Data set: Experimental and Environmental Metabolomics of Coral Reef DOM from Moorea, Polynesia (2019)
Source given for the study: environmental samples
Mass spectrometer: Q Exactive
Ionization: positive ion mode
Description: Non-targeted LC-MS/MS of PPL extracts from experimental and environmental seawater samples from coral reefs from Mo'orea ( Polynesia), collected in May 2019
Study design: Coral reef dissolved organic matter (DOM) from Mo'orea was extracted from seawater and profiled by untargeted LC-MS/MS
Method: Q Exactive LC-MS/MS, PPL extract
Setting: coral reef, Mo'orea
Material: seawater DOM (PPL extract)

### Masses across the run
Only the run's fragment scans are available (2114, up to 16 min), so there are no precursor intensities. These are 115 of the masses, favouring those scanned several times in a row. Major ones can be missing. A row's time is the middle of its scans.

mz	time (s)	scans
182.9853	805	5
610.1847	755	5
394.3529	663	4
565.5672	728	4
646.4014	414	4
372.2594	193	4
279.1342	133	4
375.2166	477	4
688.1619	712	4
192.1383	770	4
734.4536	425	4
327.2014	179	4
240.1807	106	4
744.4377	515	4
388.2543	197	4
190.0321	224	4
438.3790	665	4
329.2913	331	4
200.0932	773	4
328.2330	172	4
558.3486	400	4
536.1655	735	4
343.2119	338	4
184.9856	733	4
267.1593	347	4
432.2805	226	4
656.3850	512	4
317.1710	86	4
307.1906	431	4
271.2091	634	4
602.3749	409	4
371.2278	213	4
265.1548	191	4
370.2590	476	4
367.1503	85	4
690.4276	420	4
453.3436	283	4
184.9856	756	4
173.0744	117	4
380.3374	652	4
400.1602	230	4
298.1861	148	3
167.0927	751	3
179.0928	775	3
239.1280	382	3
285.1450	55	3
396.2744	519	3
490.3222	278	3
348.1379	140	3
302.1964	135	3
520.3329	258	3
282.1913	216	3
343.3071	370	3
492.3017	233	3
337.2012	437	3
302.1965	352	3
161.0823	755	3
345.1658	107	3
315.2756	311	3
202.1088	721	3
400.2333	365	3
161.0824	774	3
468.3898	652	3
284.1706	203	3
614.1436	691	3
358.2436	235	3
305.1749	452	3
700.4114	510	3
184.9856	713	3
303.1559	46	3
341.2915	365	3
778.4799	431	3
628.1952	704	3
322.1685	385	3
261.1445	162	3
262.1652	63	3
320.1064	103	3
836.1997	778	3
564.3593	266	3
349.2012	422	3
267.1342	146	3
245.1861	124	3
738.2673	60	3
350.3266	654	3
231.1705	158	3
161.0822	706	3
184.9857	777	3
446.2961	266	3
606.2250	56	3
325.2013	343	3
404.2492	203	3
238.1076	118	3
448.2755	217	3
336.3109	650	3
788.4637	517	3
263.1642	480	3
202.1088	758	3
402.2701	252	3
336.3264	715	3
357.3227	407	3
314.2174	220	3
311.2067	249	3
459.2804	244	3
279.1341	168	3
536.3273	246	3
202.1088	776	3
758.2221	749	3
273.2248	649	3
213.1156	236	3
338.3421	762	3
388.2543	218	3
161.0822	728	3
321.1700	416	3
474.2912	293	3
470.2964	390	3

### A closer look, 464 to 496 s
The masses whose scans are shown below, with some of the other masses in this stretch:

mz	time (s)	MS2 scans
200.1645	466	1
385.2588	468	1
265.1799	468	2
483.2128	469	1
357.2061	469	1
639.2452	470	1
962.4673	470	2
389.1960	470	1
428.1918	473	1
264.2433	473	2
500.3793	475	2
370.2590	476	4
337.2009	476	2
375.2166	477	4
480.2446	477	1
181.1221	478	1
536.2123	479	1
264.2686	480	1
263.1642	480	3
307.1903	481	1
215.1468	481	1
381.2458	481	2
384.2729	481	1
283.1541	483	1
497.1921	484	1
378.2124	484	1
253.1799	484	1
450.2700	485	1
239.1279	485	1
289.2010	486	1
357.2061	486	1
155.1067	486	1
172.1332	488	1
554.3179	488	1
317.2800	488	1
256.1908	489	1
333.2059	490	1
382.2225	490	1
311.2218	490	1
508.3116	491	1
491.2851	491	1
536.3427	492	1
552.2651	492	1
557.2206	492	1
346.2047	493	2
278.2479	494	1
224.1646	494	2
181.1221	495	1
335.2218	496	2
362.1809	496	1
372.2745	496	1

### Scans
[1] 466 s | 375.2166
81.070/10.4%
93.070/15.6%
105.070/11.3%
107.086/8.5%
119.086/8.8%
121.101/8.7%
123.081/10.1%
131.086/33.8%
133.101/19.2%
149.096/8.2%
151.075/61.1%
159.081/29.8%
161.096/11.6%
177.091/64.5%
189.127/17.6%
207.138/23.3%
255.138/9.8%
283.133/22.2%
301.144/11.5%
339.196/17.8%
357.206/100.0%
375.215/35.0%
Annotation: Composition C22H31O5+; not identified further. (p = 1.00)

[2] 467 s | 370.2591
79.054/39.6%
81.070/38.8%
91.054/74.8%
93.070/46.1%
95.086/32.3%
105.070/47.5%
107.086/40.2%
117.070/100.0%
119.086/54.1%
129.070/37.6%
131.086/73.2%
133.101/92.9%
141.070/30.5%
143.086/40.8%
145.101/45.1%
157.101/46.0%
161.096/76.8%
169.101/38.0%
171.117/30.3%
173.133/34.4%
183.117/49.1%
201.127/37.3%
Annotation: Fragments: 161.096 C11H13O+, 133.101 C10H13+, 117.070 C9H9+. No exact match. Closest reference: 7-hydroxy-1,4a-dimethyl-9-oxo-7-propan-2-yl-2,3,4,4b,5,6,10,10a-octahydrophenanthrene-1-carboxylic acid, CC(C)C1(O)C=C2C(=O)CC3C(C)(C(=O)O)CCCC3(C)C2CC1 ([M+NH4]+ 352.2482), shifted by +18.0106 (+H2O). Ion formula C20H36NO5+. Treat the relationship as a lead only.

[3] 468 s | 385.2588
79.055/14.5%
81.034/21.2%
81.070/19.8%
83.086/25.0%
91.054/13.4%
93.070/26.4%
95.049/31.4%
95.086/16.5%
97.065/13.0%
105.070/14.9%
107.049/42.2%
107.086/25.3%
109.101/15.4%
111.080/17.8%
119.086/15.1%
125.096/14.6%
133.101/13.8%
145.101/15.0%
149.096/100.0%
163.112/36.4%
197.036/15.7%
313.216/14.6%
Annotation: Peaks explained: 163.112 C11H15O+, 149.096 C10H13O+, 107.086 C8H11+, 107.049 C7H7O+, 95.049 C6H7O+, 93.070 C7H9+. Ion C21H37O6+, likely [M+H]+ of C21H36O6; structure open. (p = 0.96)

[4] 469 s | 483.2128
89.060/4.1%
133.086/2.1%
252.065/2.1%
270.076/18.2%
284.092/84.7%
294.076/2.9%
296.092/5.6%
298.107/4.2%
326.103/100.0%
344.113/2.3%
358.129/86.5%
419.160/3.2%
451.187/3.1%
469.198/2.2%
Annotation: Assigned ions: 358.129 C19H20NO6+, 326.103 C18H16NO5+, 298.107 C17H16NO4+, 296.092 C17H14NO4+, 284.092 C16H14NO4+, 270.076 C15H12NO4+. Composition C26H31N2O7+; not identified further. (p = 0.99)

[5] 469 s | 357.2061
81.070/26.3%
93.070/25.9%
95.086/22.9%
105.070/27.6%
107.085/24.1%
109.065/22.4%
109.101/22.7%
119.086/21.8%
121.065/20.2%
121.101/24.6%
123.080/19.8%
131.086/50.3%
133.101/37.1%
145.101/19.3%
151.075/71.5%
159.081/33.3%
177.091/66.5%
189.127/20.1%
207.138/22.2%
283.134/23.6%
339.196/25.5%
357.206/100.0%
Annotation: Peaks explained: 177.091 C11H13O2+, 159.081 C11H11O+, 151.075 C9H11O2+, 133.101 C10H13+, 131.086 C10H11+, 105.070 C8H9+. Composition C22H29O4+; not identified further. (p = 1.00)

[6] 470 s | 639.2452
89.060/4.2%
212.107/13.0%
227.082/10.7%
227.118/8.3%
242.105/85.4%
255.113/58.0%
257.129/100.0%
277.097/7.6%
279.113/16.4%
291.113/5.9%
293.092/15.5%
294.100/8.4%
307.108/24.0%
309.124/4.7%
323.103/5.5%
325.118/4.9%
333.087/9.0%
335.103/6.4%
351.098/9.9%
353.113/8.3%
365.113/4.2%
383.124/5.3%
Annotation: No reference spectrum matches. Ranked ion formulas (unconfirmed): C35H35N4O8+, score 0.14.

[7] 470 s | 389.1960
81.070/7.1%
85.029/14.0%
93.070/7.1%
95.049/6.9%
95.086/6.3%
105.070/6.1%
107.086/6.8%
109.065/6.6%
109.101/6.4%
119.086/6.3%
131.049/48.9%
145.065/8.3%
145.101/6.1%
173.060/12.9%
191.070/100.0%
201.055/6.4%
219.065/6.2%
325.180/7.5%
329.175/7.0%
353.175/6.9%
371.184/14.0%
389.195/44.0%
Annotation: Assigned ions: 325.180 C21H25O3+, 191.070 C11H11O3+, 173.060 C11H9O2+, 145.065 C10H9O+, 131.049 C9H7O+, 85.029 C4H5O2+. Composition C22H29O6+; not identified further. (p = 1.00)

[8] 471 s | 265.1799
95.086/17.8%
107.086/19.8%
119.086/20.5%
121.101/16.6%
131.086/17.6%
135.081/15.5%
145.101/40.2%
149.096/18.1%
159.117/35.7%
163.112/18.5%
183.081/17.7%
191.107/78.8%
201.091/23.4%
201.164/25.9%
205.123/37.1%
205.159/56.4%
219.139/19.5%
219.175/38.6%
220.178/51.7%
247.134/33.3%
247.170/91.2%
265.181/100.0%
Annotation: Peaks explained: 247.170 C16H23O2+, 205.159 C14H21O+, 191.107 C12H15O2+, 145.101 C11H13+. Composition C16H25O3+; not identified further. (p = 1.00)

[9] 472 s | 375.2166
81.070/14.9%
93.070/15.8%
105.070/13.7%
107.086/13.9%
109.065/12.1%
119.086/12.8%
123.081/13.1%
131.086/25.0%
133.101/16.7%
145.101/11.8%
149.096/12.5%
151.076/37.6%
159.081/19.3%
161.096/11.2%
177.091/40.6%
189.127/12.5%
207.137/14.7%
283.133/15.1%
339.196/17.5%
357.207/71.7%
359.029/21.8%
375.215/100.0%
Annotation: Fragment formulas: 357.207 C22H29O4+, 177.091 C11H13O2+, 151.076 C9H11O2+. Composition C22H31O5+; not identified further. (p = 1.00)

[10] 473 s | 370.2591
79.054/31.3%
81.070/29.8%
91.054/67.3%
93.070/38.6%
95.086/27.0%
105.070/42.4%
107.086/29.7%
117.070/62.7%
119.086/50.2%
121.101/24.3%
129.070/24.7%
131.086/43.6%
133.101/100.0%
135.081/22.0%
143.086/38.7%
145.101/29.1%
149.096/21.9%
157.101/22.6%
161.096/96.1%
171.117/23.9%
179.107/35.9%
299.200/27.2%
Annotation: Fragment formulas: 161.096 C11H13O+, 133.101 C10H13+. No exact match. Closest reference: 7-hydroxy-1,4a-dimethyl-9-oxo-7-propan-2-yl-2,3,4,4b,5,6,10,10a-octahydrophenanthrene-1-carboxylic acid, CC(C)C1(O)C=C2C(=O)CC3C(C)(C(=O)O)CCCC3(C)C2CC1 ([M+NH4]+ 352.2482), shifted by +18.0106 (+H2O). Ion formula C20H36NO5+. The link is tentative.

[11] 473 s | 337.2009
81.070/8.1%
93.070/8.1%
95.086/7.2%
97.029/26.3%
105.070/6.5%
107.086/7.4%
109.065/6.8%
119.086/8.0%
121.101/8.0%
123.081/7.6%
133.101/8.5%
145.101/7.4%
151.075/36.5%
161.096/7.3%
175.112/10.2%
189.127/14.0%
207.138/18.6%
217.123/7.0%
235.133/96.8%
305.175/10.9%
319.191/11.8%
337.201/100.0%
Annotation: Assigned product ions: 235.133 C14H19O3+, 151.075 C9H11O2+. Composition C19H29O5+; not identified further. (p = 1.00)

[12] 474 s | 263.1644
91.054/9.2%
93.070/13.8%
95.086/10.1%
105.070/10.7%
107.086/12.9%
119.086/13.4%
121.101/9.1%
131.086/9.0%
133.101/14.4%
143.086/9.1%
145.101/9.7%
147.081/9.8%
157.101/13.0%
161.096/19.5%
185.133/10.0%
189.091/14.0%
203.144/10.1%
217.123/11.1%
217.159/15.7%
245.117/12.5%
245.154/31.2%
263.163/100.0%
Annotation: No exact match. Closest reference: artemisinin, CC1CCC2C(C)C(=O)OC3OC4(C)CCC1C32OO4 ([M+H-H2O]+ 265.1434), shifted by -1.9793 (+CH2 -O). Ion formula C16H23O3+. The link is tentative.

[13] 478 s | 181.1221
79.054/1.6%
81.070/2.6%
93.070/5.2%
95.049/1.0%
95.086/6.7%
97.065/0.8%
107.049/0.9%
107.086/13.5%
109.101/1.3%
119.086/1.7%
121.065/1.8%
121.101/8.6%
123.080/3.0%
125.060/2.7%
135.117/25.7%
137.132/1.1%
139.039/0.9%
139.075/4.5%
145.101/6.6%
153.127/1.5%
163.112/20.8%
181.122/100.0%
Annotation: Assigned product ions: 163.112 C11H15O+, 135.117 C10H15+, 107.086 C8H11+. C11H16O2, seen as [M+H]+. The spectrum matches Dihydroactinidiolide, CC1(C)CCCC2(C)OC(=O)C=C12 (MSI level 2). Regioisomers cannot be ruled out by MS2.

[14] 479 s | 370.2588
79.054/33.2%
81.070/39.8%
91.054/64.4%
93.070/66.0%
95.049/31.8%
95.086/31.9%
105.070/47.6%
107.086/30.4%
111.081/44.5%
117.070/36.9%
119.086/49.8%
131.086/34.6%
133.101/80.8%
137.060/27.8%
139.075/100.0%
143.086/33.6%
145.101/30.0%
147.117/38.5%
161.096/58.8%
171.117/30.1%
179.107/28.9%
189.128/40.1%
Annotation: Fragments: 161.096 C11H13O+, 139.075 C8H11O2+, 133.101 C10H13+, 119.086 C9H11+, 93.070 C7H9+, 91.054 C7H7+. Composition C20H36NO5+; not identified further. (p = 1.00)

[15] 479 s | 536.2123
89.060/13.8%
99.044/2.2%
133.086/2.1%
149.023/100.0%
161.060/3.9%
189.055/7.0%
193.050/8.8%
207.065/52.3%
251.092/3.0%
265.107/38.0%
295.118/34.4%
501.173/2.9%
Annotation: Assigned ions: 265.107 C14H17O5+, 207.065 C11H11O4+, 149.023 C8H5O3+. Ion C26H34NO11+, likely [M+NH4]+ of C26H30O11; structure open. (p = 0.99)

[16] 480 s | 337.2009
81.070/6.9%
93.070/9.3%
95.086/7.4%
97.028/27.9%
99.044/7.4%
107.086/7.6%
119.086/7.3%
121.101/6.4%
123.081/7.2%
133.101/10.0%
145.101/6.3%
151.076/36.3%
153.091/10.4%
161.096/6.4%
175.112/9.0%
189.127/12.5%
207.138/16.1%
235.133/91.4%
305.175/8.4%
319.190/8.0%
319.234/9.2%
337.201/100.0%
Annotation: Fragment formulas: 235.133 C14H19O3+, 207.138 C13H19O2+, 189.127 C13H17O+, 153.091 C9H13O2+, 151.076 C9H11O2+, 97.028 C5H5O2+. Composition C19H29O5+; not identified further. (p = 1.00)

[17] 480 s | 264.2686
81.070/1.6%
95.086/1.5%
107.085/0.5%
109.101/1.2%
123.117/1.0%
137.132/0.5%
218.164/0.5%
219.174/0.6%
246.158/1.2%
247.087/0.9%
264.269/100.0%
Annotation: Peaks explained: 137.132 C10H17+, 123.117 C9H15+, 109.101 C8H13+, 107.085 C8H11+, 95.086 C7H11+, 81.070 C6H9+. Composition C18H34N+; not identified further. (p = 0.98)

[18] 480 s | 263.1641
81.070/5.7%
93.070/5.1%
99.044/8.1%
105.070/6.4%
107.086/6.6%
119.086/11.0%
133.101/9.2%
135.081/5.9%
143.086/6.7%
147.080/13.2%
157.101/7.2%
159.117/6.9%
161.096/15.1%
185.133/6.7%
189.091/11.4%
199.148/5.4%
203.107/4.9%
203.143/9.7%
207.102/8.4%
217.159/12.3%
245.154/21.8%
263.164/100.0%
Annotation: Assigned ions: 245.154 C16H21O2+, 217.159 C15H21O+, 189.091 C12H13O2+, 161.096 C11H13O+, 147.080 C10H11O+, 119.086 C9H11+. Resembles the [M+H-H2O]+ spectrum of artemisinin (CC1CCC2C(C)C(=O)OC3OC4(C)CCC1C32OO4, m/z 265.1434); the precursor differs by +CH2 -O. Ion formula C16H23O3+. The scaffold is a hypothesis.

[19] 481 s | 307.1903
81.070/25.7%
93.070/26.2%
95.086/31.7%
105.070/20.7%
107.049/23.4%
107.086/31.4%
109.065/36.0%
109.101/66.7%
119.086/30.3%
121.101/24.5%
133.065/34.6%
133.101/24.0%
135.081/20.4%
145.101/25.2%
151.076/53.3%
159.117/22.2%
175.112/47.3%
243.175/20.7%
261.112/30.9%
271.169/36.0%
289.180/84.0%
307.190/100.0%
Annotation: Assigned product ions: 289.180 C18H25O3+, 109.101 C8H13+. Composition C18H27O4+; not identified further. (p = 1.00)

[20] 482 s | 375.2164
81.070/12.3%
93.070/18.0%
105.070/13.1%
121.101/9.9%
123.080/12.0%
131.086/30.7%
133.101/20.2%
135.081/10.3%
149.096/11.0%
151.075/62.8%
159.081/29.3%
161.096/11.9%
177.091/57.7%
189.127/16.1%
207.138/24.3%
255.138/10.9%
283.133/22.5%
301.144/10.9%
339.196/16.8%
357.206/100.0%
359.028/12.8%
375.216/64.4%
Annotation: Peaks explained: 357.206 C22H29O4+, 177.091 C11H13O2+, 151.075 C9H11O2+. Composition C22H31O5+; not identified further. (p = 1.00)

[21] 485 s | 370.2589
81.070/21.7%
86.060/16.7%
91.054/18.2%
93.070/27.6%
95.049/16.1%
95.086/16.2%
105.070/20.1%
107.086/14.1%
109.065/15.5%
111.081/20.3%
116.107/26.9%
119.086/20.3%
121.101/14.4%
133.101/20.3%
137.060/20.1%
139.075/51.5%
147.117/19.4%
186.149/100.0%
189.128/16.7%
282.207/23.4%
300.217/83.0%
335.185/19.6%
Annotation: Fragment formulas: 300.217 C16H30NO4+, 186.149 C10H20NO2+, 139.075 C8H11O2+. Composition C20H36NO5+; not identified further. (p = 0.96)

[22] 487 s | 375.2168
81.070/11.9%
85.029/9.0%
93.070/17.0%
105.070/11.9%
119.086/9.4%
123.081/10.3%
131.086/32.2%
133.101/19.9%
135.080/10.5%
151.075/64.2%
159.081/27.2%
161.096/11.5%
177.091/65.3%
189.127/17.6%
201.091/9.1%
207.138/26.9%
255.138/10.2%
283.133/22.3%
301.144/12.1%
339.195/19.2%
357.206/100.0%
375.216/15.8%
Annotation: Assigned product ions: 357.206 C22H29O4+, 177.091 C11H13O2+. Composition C22H31O5+; not identified further. (p = 1.00)

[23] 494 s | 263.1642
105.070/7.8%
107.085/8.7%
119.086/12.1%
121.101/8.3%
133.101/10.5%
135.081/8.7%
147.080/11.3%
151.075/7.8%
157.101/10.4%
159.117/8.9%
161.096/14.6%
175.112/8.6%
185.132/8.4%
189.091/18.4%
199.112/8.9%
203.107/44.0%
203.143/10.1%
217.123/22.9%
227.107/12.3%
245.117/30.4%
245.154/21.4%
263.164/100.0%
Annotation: Composition C16H23O3+; not identified further. (p = 1.00)

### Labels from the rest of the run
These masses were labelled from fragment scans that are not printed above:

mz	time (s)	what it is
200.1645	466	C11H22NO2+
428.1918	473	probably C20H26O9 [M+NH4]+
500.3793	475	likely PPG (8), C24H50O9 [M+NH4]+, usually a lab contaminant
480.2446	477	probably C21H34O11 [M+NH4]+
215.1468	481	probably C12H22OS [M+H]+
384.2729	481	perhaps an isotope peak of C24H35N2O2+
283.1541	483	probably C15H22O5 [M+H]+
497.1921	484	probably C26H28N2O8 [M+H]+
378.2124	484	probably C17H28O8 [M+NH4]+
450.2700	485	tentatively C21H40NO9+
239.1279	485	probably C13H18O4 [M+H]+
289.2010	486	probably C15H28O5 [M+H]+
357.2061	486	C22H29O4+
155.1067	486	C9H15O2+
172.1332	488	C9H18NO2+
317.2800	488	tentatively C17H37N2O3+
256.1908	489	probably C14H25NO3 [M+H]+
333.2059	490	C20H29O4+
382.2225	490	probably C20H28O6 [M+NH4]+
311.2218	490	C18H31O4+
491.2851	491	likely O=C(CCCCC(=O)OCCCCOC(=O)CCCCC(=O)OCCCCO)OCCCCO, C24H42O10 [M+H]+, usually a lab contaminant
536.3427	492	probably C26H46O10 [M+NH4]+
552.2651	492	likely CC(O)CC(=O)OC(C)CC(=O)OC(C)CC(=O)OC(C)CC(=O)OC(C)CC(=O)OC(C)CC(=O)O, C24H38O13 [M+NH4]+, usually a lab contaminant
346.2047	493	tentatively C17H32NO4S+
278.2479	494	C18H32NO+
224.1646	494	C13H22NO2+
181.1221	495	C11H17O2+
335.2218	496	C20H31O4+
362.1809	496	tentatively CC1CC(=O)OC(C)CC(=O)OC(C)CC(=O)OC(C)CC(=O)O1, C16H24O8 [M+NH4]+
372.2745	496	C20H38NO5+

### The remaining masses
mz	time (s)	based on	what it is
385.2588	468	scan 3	probably C21H36O6 [M+H]+
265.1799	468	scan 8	C16H25O3+
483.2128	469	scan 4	C26H31N2O7+
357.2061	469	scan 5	C22H29O4+
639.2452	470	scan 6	not assigned
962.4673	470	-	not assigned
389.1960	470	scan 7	C22H29O6+
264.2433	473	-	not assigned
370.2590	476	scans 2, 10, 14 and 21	C20H36NO5+
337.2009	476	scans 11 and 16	C19H29O5+
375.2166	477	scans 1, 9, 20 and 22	C22H31O5+
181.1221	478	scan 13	putatively Dihydroactinidiolide, C11H16O2 [M+H]+
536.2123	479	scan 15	probably C26H30O11 [M+NH4]+
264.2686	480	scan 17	C18H34N+
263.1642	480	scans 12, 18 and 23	C16H23O3+
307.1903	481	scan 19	C18H27O4+
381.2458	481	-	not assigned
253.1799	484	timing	probably [M+H-2H2O]+ of the molecule that gives 289.2010 (C15H28O5)
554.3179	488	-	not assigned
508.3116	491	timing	probably [M+NH4]+ of the molecule that gives 491.2851 (C24H42O10), usually a lab contaminant
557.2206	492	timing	probably [M+Na]+ of the molecule that gives 552.2651 (C24H38O13), usually a lab contaminant

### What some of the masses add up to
- At 486 s, 2 masses probably come from one molecule, C15H28O5: 289.2010 [M+H]+ and 253.1799 [M+H-2H2O]+.
- At 491 s, 2 masses probably come from one molecule, likely O=C(CCCCC(=O)OCCCCOC(=O)CCCCC(=O)OCCCCO)OCCCCO (C24H42O10), usually a lab contaminant: 491.2851 [M+H]+ and 508.3116 [M+NH4]+.
- At 492 s, 2 masses probably come from one molecule, likely CC(O)CC(=O)OC(C)CC(=O)OC(C)CC(=O)OC(C)CC(=O)OC(C)CC(=O)OC(C)CC(=O)O (C24H38O13), usually a lab contaminant: 552.2651 [M+NH4]+ and 557.2206 [M+Na]+.